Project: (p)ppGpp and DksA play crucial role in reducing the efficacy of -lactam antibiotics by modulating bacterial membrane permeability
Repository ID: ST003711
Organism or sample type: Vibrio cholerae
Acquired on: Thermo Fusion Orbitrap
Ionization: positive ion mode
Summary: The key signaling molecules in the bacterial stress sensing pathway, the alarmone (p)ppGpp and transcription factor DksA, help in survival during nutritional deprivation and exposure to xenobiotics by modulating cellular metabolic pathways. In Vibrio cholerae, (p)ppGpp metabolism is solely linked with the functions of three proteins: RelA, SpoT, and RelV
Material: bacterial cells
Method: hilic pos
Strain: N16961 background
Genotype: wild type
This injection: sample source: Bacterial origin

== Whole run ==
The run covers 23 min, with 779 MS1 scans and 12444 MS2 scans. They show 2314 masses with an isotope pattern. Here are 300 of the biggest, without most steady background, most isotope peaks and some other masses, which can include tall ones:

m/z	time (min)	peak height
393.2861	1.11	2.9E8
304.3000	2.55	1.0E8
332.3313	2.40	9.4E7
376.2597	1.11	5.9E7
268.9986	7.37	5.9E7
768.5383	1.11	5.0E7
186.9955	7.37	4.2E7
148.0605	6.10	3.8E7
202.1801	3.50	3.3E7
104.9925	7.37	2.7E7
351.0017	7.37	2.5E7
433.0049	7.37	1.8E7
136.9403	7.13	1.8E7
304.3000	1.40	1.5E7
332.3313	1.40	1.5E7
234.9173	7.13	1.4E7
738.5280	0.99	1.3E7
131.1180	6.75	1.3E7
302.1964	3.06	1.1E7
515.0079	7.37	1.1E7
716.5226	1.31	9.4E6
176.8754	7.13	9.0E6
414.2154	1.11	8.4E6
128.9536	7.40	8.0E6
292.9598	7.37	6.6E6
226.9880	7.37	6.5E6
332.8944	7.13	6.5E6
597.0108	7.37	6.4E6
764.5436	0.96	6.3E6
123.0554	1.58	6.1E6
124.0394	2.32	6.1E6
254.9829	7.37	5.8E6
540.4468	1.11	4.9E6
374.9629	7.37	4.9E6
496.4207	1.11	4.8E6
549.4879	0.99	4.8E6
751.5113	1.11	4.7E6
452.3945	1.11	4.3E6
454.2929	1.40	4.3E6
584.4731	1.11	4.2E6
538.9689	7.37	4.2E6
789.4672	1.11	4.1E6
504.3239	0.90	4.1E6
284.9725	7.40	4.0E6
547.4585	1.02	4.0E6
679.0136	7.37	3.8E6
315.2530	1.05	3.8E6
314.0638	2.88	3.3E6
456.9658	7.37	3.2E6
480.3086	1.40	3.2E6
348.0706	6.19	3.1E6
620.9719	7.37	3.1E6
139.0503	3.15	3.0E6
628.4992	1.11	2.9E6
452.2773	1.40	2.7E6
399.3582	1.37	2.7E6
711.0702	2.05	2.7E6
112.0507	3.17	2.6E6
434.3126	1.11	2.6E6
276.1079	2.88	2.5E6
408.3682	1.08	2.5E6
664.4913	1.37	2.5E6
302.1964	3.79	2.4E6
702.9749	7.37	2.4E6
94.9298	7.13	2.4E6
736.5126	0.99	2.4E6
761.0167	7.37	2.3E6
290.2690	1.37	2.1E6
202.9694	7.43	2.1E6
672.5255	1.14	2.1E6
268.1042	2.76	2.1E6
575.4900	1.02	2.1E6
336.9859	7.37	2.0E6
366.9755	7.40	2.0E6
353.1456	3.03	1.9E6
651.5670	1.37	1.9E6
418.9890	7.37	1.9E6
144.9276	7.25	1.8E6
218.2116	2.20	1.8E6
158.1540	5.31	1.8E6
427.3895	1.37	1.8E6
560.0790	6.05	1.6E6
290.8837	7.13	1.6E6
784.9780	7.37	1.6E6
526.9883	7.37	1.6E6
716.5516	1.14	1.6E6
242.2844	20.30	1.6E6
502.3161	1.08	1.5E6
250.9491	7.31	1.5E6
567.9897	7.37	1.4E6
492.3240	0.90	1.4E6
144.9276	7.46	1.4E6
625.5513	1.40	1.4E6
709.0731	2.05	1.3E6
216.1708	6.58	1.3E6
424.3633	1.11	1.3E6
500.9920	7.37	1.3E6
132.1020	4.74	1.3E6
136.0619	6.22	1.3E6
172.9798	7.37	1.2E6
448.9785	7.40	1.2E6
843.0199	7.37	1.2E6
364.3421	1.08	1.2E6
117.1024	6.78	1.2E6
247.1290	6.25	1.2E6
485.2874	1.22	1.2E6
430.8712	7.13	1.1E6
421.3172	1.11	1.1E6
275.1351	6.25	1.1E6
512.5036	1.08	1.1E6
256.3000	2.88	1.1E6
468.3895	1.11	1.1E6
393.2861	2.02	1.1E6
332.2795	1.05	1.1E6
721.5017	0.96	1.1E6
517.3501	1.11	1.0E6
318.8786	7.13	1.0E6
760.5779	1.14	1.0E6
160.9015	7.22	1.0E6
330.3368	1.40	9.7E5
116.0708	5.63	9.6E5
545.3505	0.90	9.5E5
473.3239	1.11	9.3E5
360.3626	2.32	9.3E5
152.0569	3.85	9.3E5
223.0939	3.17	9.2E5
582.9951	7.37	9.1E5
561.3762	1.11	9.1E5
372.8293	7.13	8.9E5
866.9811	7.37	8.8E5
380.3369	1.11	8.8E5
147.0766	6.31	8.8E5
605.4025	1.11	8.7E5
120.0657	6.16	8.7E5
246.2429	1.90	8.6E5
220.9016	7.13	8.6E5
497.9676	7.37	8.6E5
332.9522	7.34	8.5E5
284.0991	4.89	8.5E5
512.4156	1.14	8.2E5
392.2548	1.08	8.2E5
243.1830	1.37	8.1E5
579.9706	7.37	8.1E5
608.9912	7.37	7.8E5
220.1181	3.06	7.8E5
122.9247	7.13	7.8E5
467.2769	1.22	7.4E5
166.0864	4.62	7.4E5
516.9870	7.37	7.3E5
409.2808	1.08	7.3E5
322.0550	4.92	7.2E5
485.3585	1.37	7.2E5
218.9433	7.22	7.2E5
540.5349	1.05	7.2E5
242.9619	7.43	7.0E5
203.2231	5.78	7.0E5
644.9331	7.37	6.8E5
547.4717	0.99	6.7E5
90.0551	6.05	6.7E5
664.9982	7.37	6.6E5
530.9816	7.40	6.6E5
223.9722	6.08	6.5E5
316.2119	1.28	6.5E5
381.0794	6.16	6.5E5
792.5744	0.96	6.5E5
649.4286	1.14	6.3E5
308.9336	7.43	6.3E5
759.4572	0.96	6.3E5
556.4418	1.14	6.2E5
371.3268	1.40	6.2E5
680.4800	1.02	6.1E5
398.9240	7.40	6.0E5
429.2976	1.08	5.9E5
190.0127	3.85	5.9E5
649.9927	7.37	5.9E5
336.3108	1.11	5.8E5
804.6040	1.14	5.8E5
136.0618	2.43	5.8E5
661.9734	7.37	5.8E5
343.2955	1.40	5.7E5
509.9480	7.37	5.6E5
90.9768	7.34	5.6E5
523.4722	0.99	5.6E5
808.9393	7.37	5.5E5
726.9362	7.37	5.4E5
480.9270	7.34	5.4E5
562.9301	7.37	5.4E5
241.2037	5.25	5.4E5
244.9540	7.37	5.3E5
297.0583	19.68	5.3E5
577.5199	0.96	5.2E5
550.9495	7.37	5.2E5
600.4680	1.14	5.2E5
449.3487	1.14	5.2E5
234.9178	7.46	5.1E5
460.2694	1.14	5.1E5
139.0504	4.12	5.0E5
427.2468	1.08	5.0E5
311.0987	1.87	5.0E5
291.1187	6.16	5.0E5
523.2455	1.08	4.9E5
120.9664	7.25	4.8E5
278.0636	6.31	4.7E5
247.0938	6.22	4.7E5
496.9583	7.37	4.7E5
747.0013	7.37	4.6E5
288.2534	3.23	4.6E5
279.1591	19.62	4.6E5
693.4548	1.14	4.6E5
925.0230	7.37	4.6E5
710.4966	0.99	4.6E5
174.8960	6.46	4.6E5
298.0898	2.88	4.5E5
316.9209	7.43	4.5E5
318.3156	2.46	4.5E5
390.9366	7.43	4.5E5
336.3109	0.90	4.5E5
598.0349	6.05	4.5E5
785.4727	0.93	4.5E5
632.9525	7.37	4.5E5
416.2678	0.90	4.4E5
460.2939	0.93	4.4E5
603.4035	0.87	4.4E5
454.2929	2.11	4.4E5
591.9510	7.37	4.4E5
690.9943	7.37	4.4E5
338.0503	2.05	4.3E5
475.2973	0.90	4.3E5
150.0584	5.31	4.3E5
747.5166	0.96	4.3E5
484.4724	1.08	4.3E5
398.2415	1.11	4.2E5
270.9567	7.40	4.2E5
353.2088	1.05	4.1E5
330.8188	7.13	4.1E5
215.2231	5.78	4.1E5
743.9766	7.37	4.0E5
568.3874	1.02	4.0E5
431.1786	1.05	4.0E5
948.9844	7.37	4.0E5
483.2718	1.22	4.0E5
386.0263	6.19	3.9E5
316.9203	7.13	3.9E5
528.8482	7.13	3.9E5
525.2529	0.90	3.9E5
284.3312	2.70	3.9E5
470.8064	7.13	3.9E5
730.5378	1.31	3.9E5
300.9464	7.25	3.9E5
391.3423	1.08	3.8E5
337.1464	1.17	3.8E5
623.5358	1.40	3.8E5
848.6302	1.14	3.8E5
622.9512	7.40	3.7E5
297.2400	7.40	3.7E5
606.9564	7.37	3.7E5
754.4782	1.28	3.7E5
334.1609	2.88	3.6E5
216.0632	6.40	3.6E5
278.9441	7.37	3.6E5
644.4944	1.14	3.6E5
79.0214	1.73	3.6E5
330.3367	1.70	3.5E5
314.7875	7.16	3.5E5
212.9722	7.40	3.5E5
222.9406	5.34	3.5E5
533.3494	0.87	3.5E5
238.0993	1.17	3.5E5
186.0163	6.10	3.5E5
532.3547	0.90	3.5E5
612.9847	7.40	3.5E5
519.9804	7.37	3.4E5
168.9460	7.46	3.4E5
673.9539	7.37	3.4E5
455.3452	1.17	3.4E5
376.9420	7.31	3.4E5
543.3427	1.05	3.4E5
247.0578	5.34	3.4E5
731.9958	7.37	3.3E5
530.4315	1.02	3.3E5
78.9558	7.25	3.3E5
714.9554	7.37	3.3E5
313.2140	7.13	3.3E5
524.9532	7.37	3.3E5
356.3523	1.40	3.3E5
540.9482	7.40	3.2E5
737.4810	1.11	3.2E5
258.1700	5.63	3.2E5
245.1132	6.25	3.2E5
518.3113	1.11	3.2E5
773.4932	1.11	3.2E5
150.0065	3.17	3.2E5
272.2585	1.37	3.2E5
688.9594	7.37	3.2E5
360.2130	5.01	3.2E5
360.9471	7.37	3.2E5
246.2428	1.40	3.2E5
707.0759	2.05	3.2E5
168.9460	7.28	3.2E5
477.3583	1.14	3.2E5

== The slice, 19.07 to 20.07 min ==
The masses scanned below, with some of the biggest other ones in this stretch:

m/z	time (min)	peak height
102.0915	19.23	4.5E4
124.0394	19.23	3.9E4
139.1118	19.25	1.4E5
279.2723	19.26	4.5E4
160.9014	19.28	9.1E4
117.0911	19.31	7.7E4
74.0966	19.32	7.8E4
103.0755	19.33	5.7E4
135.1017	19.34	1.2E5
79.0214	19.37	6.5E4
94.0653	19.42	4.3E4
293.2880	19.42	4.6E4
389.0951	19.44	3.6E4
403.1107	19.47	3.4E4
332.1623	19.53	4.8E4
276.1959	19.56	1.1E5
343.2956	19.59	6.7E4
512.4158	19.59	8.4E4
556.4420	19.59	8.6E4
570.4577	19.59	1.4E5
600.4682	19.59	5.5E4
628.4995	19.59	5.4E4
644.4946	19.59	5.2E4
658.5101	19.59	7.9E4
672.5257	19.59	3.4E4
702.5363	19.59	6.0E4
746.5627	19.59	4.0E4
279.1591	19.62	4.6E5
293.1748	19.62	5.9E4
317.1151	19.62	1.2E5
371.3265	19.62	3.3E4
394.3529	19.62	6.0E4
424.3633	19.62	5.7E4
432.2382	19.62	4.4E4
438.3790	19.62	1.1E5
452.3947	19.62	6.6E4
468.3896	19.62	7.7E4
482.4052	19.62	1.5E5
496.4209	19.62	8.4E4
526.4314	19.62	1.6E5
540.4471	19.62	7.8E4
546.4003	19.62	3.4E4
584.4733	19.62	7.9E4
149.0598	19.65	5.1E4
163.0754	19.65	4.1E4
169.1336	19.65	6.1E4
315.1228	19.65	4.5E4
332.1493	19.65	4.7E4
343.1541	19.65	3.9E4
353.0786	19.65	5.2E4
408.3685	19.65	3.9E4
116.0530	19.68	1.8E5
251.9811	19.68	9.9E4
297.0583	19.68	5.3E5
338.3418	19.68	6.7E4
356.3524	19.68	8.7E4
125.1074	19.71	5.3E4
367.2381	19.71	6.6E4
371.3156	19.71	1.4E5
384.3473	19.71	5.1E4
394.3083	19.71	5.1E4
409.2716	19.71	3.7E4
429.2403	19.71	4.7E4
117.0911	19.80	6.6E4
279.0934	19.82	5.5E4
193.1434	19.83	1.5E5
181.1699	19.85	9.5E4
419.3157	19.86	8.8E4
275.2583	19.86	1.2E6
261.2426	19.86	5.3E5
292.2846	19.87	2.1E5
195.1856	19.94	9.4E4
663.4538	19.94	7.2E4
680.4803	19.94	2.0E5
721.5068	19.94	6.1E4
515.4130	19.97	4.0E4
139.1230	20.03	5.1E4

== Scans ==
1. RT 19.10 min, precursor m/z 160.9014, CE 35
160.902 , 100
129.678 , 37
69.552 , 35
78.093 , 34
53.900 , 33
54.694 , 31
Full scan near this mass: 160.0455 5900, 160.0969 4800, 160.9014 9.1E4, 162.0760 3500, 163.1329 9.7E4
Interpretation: Likely inorganic or metal-containing ion. A better scan would help confirm this.

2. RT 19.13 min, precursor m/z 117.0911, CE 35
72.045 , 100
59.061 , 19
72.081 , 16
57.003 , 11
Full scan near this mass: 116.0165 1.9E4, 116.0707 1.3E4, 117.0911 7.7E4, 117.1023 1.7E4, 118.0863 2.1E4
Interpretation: Ion C6H13O2+, likely [M+H]+ of C6H12O2; structure open. Some main peaks are unassigned, so the spectrum may be mixed.

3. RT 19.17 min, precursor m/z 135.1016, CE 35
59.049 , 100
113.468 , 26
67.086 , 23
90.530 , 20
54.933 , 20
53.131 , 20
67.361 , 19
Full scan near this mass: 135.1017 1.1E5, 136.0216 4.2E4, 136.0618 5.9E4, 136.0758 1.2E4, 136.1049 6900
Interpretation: Ion C6H15O3+, likely [M+H]+ of C6H14O3; structure open. Some main peaks are unassigned, so the spectrum may be mixed.

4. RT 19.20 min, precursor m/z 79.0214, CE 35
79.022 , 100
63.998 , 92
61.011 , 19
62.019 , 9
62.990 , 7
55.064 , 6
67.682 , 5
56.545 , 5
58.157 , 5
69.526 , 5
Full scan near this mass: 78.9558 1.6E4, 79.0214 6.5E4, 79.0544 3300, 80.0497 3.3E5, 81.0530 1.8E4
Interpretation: Tentatively Dimethyl sulfoxide, C[S+](C)[O-] (C2H6OS, [M+H]+).
Annotated peaks: 79.022 = C2H7OS+ precursor; 62.990 = CH3OS+; 61.011 = C2H5S+
Possible structures for C2H6OS [M+H]+ (probability): Dimethyl sulfoxide, C[S+](C)[O-] (69%); something else (31%)

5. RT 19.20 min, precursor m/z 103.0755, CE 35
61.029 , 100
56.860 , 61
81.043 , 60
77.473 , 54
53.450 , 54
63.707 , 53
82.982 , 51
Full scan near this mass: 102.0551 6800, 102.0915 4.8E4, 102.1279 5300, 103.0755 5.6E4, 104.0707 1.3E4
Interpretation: Ion C5H11O2+, likely [M+H]+ of C5H10O2; structure open. Some main peaks are unassigned, so the spectrum may be mixed.

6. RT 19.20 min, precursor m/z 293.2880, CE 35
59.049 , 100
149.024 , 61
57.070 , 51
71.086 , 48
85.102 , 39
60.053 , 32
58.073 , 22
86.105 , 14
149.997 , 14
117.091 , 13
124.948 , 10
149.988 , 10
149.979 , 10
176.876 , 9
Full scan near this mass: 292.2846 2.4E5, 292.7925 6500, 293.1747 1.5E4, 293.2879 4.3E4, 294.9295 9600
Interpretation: Ion C16H38NO3+, likely [M+NH4]+ of C16H34O3; structure open. What was isolated is the M+1 isotope of that ion.

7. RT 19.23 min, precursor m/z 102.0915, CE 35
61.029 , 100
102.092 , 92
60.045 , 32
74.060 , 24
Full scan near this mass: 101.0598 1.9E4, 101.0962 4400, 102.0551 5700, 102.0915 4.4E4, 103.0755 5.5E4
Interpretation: Composition C5H12NO+; not identified further.

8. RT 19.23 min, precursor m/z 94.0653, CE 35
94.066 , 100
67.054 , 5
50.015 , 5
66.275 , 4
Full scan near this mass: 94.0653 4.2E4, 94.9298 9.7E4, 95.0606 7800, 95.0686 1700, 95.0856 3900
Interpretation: Composition C6H8N+; not identified further. A better scan would help confirm this.
Annotated peaks: 94.066 = C6H8N+ precursor; 67.054 = C5H7+; 50.015 = C4H2+•

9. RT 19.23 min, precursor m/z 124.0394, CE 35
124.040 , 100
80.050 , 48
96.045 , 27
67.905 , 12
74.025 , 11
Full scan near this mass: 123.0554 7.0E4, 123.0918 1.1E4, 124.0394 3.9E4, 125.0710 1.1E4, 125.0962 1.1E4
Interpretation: Tentatively nicotinic acid, O=C(O)c1cccnc1 (C6H5NO2, [M+H]+). Likely class: Pyridines and derivatives.
Annotated peaks: 124.040 = C6H6NO2+ precursor; 96.045 = C5H6NO+; 80.050 = C5H6N+
Possible structures for C6H5NO2 [M+H]+ (probability): nicotinic acid, O=C(O)c1cccnc1 (60%); Isonicotinic acid, O=C(O)c1ccncc1 (19%); something else (21%)

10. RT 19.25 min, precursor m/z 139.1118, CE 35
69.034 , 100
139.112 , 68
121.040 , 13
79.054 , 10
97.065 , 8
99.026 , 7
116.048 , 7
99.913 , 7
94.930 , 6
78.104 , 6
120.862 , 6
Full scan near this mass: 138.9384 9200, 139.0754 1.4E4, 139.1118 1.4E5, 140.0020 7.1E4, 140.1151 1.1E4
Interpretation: Ion C9H15O+, likely [M+H]+ of C9H14O; structure open. A better scan would help confirm this.
Annotated peaks: 139.112 = C9H15O+ precursor; 97.065 = C6H9O+; 79.054 = C6H7+; 69.034 = C4H5O+
Possible structures for C9H14O [M+H]+ (probability): Isophorone, CC1=CC(=O)CC(C)(C)C1 (27%); nona-2,8-dien-4-one, C=CCCCC(=O)C=CC (8%); 2-pentylfuran, CCCCCc1ccco1 (8%); something else (57%)

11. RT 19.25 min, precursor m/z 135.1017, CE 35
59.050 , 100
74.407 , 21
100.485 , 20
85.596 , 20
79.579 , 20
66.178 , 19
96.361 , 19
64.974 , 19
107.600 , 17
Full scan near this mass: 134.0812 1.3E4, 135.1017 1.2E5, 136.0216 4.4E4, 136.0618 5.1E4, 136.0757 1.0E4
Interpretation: Composition C6H15O3+; not identified further. A better scan would help confirm this. Some main peaks are unassigned, so the spectrum may be mixed.

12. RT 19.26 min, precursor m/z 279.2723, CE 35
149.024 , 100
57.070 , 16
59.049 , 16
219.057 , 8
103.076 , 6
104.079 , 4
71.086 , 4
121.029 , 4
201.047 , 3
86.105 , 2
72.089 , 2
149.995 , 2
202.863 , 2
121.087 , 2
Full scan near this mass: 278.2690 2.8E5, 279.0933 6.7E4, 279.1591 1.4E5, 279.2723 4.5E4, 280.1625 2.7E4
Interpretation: Composition C15H36NO3+; not identified further. What was isolated is the M+1 isotope of that ion. The spectrum may be mixed.

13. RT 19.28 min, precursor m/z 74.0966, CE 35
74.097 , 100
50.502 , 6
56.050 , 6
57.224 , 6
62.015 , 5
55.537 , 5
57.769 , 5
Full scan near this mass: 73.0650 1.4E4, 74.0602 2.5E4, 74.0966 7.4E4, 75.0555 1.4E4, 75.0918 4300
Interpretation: Composition C4H12N+; not identified further. A better scan would help confirm this.

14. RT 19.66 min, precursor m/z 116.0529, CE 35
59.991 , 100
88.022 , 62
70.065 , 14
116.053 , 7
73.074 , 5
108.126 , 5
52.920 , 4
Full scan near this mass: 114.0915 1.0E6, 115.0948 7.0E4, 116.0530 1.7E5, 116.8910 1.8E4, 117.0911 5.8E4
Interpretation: Composition C5H10NS+; not identified further.
Annotated peaks: 116.053 = C5H10NS+ precursor; 88.022 = C3H6NS+; 70.065 = C4H8N+; 59.991 = CH2NS+

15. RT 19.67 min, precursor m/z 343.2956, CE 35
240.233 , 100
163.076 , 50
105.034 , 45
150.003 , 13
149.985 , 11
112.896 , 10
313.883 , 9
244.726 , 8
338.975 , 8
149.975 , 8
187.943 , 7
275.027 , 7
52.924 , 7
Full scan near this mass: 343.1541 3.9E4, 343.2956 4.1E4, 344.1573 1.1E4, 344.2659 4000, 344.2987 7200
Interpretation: Composition C19H39N2O3+; not identified further. A better scan would help confirm this. The spectrum may be mixed.
Annotated peaks: 240.233 = C15H30NO+; 163.076 = C10H11O2+; 105.034 = C7H5O+

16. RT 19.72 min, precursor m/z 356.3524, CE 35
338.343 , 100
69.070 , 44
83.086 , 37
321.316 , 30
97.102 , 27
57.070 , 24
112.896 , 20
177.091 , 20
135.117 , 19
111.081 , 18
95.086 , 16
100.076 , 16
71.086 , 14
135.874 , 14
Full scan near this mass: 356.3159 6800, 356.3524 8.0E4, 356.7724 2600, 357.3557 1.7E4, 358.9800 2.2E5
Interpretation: Ion C22H46NO2+, likely [M+H]+ of C22H45NO2; structure open. Likely class: Fatty Acyls.
Annotated peaks: 338.343 = C22H44NO+; 321.316 = C22H41O+; 135.117 = C10H15+; 111.081 = C7H11O+; 100.076 = C5H10NO+; 97.102 = C7H13+; 95.086 = C7H11+; 83.086 = C6H11+; 71.086 = C5H11+; 69.070 = C5H9+; 57.070 = C4H9+

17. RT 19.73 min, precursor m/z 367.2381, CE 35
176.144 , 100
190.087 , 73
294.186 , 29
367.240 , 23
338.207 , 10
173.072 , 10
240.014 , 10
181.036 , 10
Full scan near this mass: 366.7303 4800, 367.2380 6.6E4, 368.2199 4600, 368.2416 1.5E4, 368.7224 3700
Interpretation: Best structure, with high confidence: 2-Benzyl-2-dimethylamino-1-(4-morpholinophenyl)-1-butanone, CCC(Cc1ccccc1)(C(=O)c1ccc(N2CCOCC2)cc1)N(C)C (C23H30N2O2, [M+H]+).
Annotated peaks: 367.240 = C23H31N2O2+ precursor; 294.186 = C20H24NO+; 190.087 = C11H12NO2+ (*C(=O)c1ccc(N2CCOCC2)cc1); 176.144 = C12H18N+ (*C(CC)(Cc1ccccc1)N(C)C); 173.072 = C10H9N2O+
Possible structures for C23H30N2O2 [M+H]+ (probability): 2-Benzyl-2-dimethylamino-1-(4-morpholinophenyl)-1-butanone, CCC(Cc1ccccc1)(C(=O)c1ccc(N2CCOCC2)cc1)N(C)C (90%); something else (10%)

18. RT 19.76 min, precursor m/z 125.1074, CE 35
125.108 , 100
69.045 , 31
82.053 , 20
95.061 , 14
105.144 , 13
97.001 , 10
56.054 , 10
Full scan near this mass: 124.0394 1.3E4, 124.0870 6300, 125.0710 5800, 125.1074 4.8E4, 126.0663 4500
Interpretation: Composition C7H13N2+; not identified further.
Annotated peaks: 125.108 = C7H13N2+ precursor; 95.061 = C5H7N2+; 69.045 = C3H5N2+

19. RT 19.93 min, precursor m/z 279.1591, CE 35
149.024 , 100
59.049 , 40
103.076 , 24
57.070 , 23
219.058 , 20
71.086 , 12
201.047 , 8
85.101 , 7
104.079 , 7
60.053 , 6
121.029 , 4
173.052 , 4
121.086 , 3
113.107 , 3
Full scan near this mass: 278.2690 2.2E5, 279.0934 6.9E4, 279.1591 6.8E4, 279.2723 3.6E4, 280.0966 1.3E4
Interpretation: Composition C16H23O4+; not identified further.
Annotated peaks: 149.024 = C8H5O3+; 103.076 = C5H11O2+; 85.101 = C6H13+; 71.086 = C5H11+; 59.049 = C3H7O+; 57.070 = C4H9+
Possible structures for C16H22O4 [M+H]+ (probability): Diisobutyl phthalate, CC(C)COC(=O)c1ccccc1C(=O)OCC(C)C (16%); Octyl hydrogen phthalate, CCCCCCCCOC(=O)c1ccccc1C(=O)O (7%); Dibutyl phthalate, CCCCOC(=O)c1ccccc1C(=O)OCCCC (5%); something else (72%)

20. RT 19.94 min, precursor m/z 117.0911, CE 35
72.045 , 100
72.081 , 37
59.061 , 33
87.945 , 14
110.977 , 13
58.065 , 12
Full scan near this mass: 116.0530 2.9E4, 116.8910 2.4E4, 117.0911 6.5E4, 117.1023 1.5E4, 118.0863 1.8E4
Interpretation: Ion C6H13O2+, likely [M+H]+ of C6H12O2; structure open. Some main peaks are unassigned, so the spectrum may be mixed.

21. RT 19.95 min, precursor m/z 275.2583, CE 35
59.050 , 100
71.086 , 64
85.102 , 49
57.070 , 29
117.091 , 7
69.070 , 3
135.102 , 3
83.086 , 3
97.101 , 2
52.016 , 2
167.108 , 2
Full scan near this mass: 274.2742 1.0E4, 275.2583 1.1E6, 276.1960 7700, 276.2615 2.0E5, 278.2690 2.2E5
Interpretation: Ion C16H35O3+, likely [M+H]+ of C16H34O3; structure open.
Annotated peaks: 117.091 = C6H13O2+; 85.102 = C6H13+; 71.086 = C5H11+; 59.050 = C3H7O+; 57.070 = C4H9+
Possible structures for C16H34O3 [M+H]+ (probability): 1-(1-decoxypropan-2-yloxy)propan-2-ol, CCCCCCCCCCOCC(C)OCC(C)O (11%); CC(C)CCCC(C)CCOCC(C)OCC(C)O (in silico) (8%); something else (81%)

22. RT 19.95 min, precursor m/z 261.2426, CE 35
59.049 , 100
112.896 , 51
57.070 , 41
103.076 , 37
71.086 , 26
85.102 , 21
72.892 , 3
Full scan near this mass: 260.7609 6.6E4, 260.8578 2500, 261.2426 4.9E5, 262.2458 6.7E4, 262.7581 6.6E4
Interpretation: Ion C15H33O3+, likely [M+H]+ of C15H32O3; structure open.
Annotated peaks: 103.076 = C5H11O2+; 85.102 = C6H13+; 71.086 = C5H11+; 59.049 = C3H7O+; 57.070 = C4H9+
Possible structures for C15H32O3 [M+H]+ (probability): 1-[2-(2-methoxyethoxy)ethoxy]decane, CCCCCCCCCCOCCOCCOC (45%); something else (55%)

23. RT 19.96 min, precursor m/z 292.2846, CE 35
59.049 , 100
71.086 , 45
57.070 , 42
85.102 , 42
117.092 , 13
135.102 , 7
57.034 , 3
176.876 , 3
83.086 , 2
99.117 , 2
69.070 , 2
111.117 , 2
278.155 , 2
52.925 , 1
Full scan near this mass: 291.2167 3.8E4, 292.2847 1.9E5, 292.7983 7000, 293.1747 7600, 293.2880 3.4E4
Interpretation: Ion C16H38NO3+, likely [M+NH4]+ of C16H34O3; structure open.
Annotated peaks: 135.102 = C6H15O3+; 117.092 = C6H13O2+; 85.102 = C6H13+; 71.086 = C5H11+; 59.049 = C3H7O+; 57.070 = C4H9+

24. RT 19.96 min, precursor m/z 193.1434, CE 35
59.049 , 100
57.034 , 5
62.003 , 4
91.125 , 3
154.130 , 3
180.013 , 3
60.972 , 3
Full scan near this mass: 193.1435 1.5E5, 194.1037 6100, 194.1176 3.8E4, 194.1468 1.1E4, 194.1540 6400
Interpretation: Composition C9H21O4+; not identified further.
Annotated peaks: 59.049 = C3H7O+; 57.034 = C3H5O+
Possible structures for C9H20O4 [M+H]+ (probability): 2-[2-(2-hydroxypropoxy)propoxy]propan-1-ol, CC(O)COC(C)COC(C)CO (26%); CC(CO)OCCCOCCCO (in silico) (4%); CCOCCC(OCC)OCCO (in silico) (3%); something else (67%)

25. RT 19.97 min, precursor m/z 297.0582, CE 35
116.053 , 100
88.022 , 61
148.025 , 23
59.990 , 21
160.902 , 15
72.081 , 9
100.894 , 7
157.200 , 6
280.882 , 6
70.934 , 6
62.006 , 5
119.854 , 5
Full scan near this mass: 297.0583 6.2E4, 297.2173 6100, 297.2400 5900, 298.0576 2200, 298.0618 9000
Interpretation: Ion formula probably C9H17N2O5S2+.
Annotated peaks: 116.053 = C5H10NS+; 88.022 = C3H6NS+; 72.081 = C4H10N+; 62.006 = CH4NS+; 59.990 = CH2NS+

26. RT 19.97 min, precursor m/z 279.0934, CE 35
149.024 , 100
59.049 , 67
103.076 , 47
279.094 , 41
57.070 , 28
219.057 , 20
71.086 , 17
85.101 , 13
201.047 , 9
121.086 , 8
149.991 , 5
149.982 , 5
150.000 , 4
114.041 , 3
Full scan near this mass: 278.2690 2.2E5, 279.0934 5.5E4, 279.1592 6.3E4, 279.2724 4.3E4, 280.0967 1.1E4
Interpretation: Ion formula probably C18H16OP+. Some main peaks are unassigned, so the spectrum may be mixed. The spectrum may be mixed.

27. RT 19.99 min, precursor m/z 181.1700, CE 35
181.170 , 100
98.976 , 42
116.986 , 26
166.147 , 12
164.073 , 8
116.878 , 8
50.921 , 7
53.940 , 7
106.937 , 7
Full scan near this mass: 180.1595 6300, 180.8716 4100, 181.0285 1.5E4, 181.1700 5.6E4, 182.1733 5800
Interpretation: Composition C11H21N2+; not identified further. This ion alone may not settle the call.

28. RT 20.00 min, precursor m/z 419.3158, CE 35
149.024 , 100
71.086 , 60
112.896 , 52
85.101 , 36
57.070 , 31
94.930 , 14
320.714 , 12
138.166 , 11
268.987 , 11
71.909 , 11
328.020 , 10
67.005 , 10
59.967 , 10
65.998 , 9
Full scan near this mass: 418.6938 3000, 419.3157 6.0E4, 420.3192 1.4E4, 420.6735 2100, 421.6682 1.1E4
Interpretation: [M+H]+ of C26H42O4; a weak lead is Diisononyl phthalate, CC(C)CCCCCCOC(=O)c1ccccc1C(=O)OCCCCCCC(C)C or something close to it. A better scan would help confirm this.
Annotated peaks: 149.024 = C8H5O3+; 85.101 = C6H13+; 71.086 = C5H11+; 57.070 = C4H9+

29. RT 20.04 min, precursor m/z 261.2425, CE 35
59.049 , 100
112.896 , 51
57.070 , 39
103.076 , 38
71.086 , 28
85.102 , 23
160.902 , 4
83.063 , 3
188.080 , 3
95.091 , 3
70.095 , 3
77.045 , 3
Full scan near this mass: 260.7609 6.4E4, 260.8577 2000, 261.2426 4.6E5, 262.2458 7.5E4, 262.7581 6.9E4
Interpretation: Ion C15H33O3+, likely [M+H]+ of C15H32O3; structure open.
Annotated peaks: 103.076 = C5H11O2+; 85.102 = C6H13+; 71.086 = C5H11+; 59.049 = C3H7O+; 57.070 = C4H9+
Possible structures for C15H32O3 [M+H]+ (probability): 1-[2-(2-methoxyethoxy)ethoxy]decane, CCCCCCCCCCOCCOCCOC (45%); something else (55%)

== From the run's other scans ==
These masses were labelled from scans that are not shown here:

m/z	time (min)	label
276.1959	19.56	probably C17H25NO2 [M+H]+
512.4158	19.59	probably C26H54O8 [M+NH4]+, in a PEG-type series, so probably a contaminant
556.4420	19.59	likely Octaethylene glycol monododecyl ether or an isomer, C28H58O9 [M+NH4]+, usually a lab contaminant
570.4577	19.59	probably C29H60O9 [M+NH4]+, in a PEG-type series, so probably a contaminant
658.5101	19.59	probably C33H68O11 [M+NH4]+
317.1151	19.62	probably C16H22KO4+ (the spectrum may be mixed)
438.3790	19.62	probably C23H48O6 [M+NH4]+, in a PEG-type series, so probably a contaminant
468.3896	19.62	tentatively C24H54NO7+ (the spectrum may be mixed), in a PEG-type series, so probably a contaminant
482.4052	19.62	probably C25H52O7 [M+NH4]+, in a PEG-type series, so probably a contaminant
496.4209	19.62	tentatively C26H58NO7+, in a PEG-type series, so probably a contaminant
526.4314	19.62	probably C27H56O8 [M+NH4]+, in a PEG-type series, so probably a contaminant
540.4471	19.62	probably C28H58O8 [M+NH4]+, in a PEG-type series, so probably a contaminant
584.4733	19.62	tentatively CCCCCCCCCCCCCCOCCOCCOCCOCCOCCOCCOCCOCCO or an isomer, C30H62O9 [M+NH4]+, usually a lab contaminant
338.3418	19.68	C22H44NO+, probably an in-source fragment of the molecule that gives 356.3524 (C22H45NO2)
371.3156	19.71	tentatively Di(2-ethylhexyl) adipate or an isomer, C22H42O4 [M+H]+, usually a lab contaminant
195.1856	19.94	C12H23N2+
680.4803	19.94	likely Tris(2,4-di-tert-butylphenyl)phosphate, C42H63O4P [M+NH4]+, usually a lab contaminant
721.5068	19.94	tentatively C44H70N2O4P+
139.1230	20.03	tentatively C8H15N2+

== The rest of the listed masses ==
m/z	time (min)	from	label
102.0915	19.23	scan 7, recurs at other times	probably C5H12NO+ (perhaps background, or a peak's tail)
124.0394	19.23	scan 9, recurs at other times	tentatively nicotinic acid, C6H5NO2 [M+H]+ (perhaps background, or a peak's tail)
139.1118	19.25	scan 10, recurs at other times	probably C9H14O [M+H]+ (perhaps background, or a peak's tail)
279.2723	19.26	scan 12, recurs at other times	perhaps an isotope peak of C15H36NO3+ (perhaps background, or a peak's tail)
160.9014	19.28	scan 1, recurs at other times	probably an inorganic or metal-containing ion (perhaps background, or a peak's tail)
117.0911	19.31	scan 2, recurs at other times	probably C6H12O2 [M+H]+ (the spectrum may be mixed) (perhaps background, or a peak's tail)
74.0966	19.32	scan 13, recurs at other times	probably C4H12N+ (perhaps background, or a peak's tail)
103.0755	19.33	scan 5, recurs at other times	probably C5H10O2 [M+H]+ (the spectrum may be mixed) (perhaps background, or a peak's tail)
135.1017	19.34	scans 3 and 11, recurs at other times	probably C6H14O3 [M+H]+ (the spectrum may be mixed) (perhaps background, or a peak's tail)
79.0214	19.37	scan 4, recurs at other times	tentatively Dimethyl sulfoxide, C2H6OS [M+H]+, usually a lab contaminant (perhaps background, or a peak's tail)
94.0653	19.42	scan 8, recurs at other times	probably C6H8N+ (perhaps background, or a peak's tail)
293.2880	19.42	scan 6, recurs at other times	perhaps an isotope peak of C16H38NO3+ (perhaps background, or a peak's tail)
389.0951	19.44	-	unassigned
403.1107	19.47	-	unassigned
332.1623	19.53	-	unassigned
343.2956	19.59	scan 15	probably C19H39N2O3+ (the spectrum may be mixed)
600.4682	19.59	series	probably a PEG-type polymer or detergent, one of a series with steps of C2H4O
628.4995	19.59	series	probably a PEG-type polymer or detergent, one of a series with steps of C2H4O
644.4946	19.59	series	probably a PEG-type polymer or detergent, one of a series with steps of C2H4O
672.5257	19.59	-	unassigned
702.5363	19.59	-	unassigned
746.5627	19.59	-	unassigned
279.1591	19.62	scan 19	C16H23O4+
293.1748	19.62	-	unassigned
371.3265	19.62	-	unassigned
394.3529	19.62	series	probably a PEG-type polymer or detergent, one of a series with steps of C2H4O
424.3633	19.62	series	probably a PEG-type polymer or detergent, one of a series with steps of C2H4O
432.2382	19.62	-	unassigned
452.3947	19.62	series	probably a PEG-type polymer or detergent, one of a series with steps of C2H4O
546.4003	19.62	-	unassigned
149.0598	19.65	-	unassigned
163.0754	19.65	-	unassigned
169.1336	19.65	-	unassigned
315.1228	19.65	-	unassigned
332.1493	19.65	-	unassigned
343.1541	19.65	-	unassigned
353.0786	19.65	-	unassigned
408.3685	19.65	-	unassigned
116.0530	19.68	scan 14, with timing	C5H10NS+, probably an in-source fragment of the molecule that gives 297.0583 (tentatively C9H17N2O5S2+)
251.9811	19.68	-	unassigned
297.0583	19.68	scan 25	tentatively C9H17N2O5S2+
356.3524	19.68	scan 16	probably C22H45NO2 [M+H]+
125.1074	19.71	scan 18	C7H13N2+
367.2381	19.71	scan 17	2-Benzyl-2-dimethylamino-1-(4-morpholinophenyl)-1-butanone, C23H30N2O2 [M+H]+, usually a lab contaminant
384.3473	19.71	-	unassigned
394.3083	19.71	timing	probably [M+K]+ of the molecule that gives 356.3524 (C22H45NO2)
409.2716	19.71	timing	probably [M+K]+ of the molecule that gives 371.3156 (tentatively Di(2-ethylhexyl) adipate or an isomer), usually a lab contaminant
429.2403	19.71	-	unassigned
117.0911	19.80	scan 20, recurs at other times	probably C6H12O2 [M+H]+ (the spectrum may be mixed) (perhaps background, or a peak's tail)
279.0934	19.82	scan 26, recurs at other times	tentatively C18H16OP+ (the spectrum may be mixed) (perhaps background, or a peak's tail)
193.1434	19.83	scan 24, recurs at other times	C9H21O4+ (perhaps background, or a peak's tail)
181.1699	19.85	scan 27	probably C11H21N2+
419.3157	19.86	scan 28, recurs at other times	tentatively Diisononyl phthalate or an isomer, C26H42O4 [M+H]+, usually a lab contaminant (perhaps background, or a peak's tail)
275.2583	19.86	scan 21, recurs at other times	probably C16H34O3 [M+H]+ (perhaps background, or a peak's tail)
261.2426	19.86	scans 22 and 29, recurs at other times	probably C15H32O3 [M+H]+ (perhaps background, or a peak's tail)
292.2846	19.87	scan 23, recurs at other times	probably C16H34O3 [M+NH4]+ (perhaps background, or a peak's tail)
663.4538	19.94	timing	probably [M+H]+ of the molecule that gives 680.4803 (likely Tris(2,4-di-tert-butylphenyl)phosphate), usually a lab contaminant
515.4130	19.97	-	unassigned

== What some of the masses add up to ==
- At 19.68 min, 3 masses probably come from one molecule, C22H45NO2: 356.3524 [M+H]+, 394.3083 [M+K]+ and 338.3418 fragment.
- At 19.71 min, 2 masses probably come from one molecule, tentatively Di(2-ethylhexyl) adipate or an isomer (C22H42O4), usually a lab contaminant: 371.3156 [M+H]+ and 409.2716 [M+K]+.
- At 19.94 min, 2 masses probably come from one molecule, likely Tris(2,4-di-tert-butylphenyl)phosphate (C42H63O4P), usually a lab contaminant: 680.4803 [M+NH4]+ and 663.4538 [M+H]+.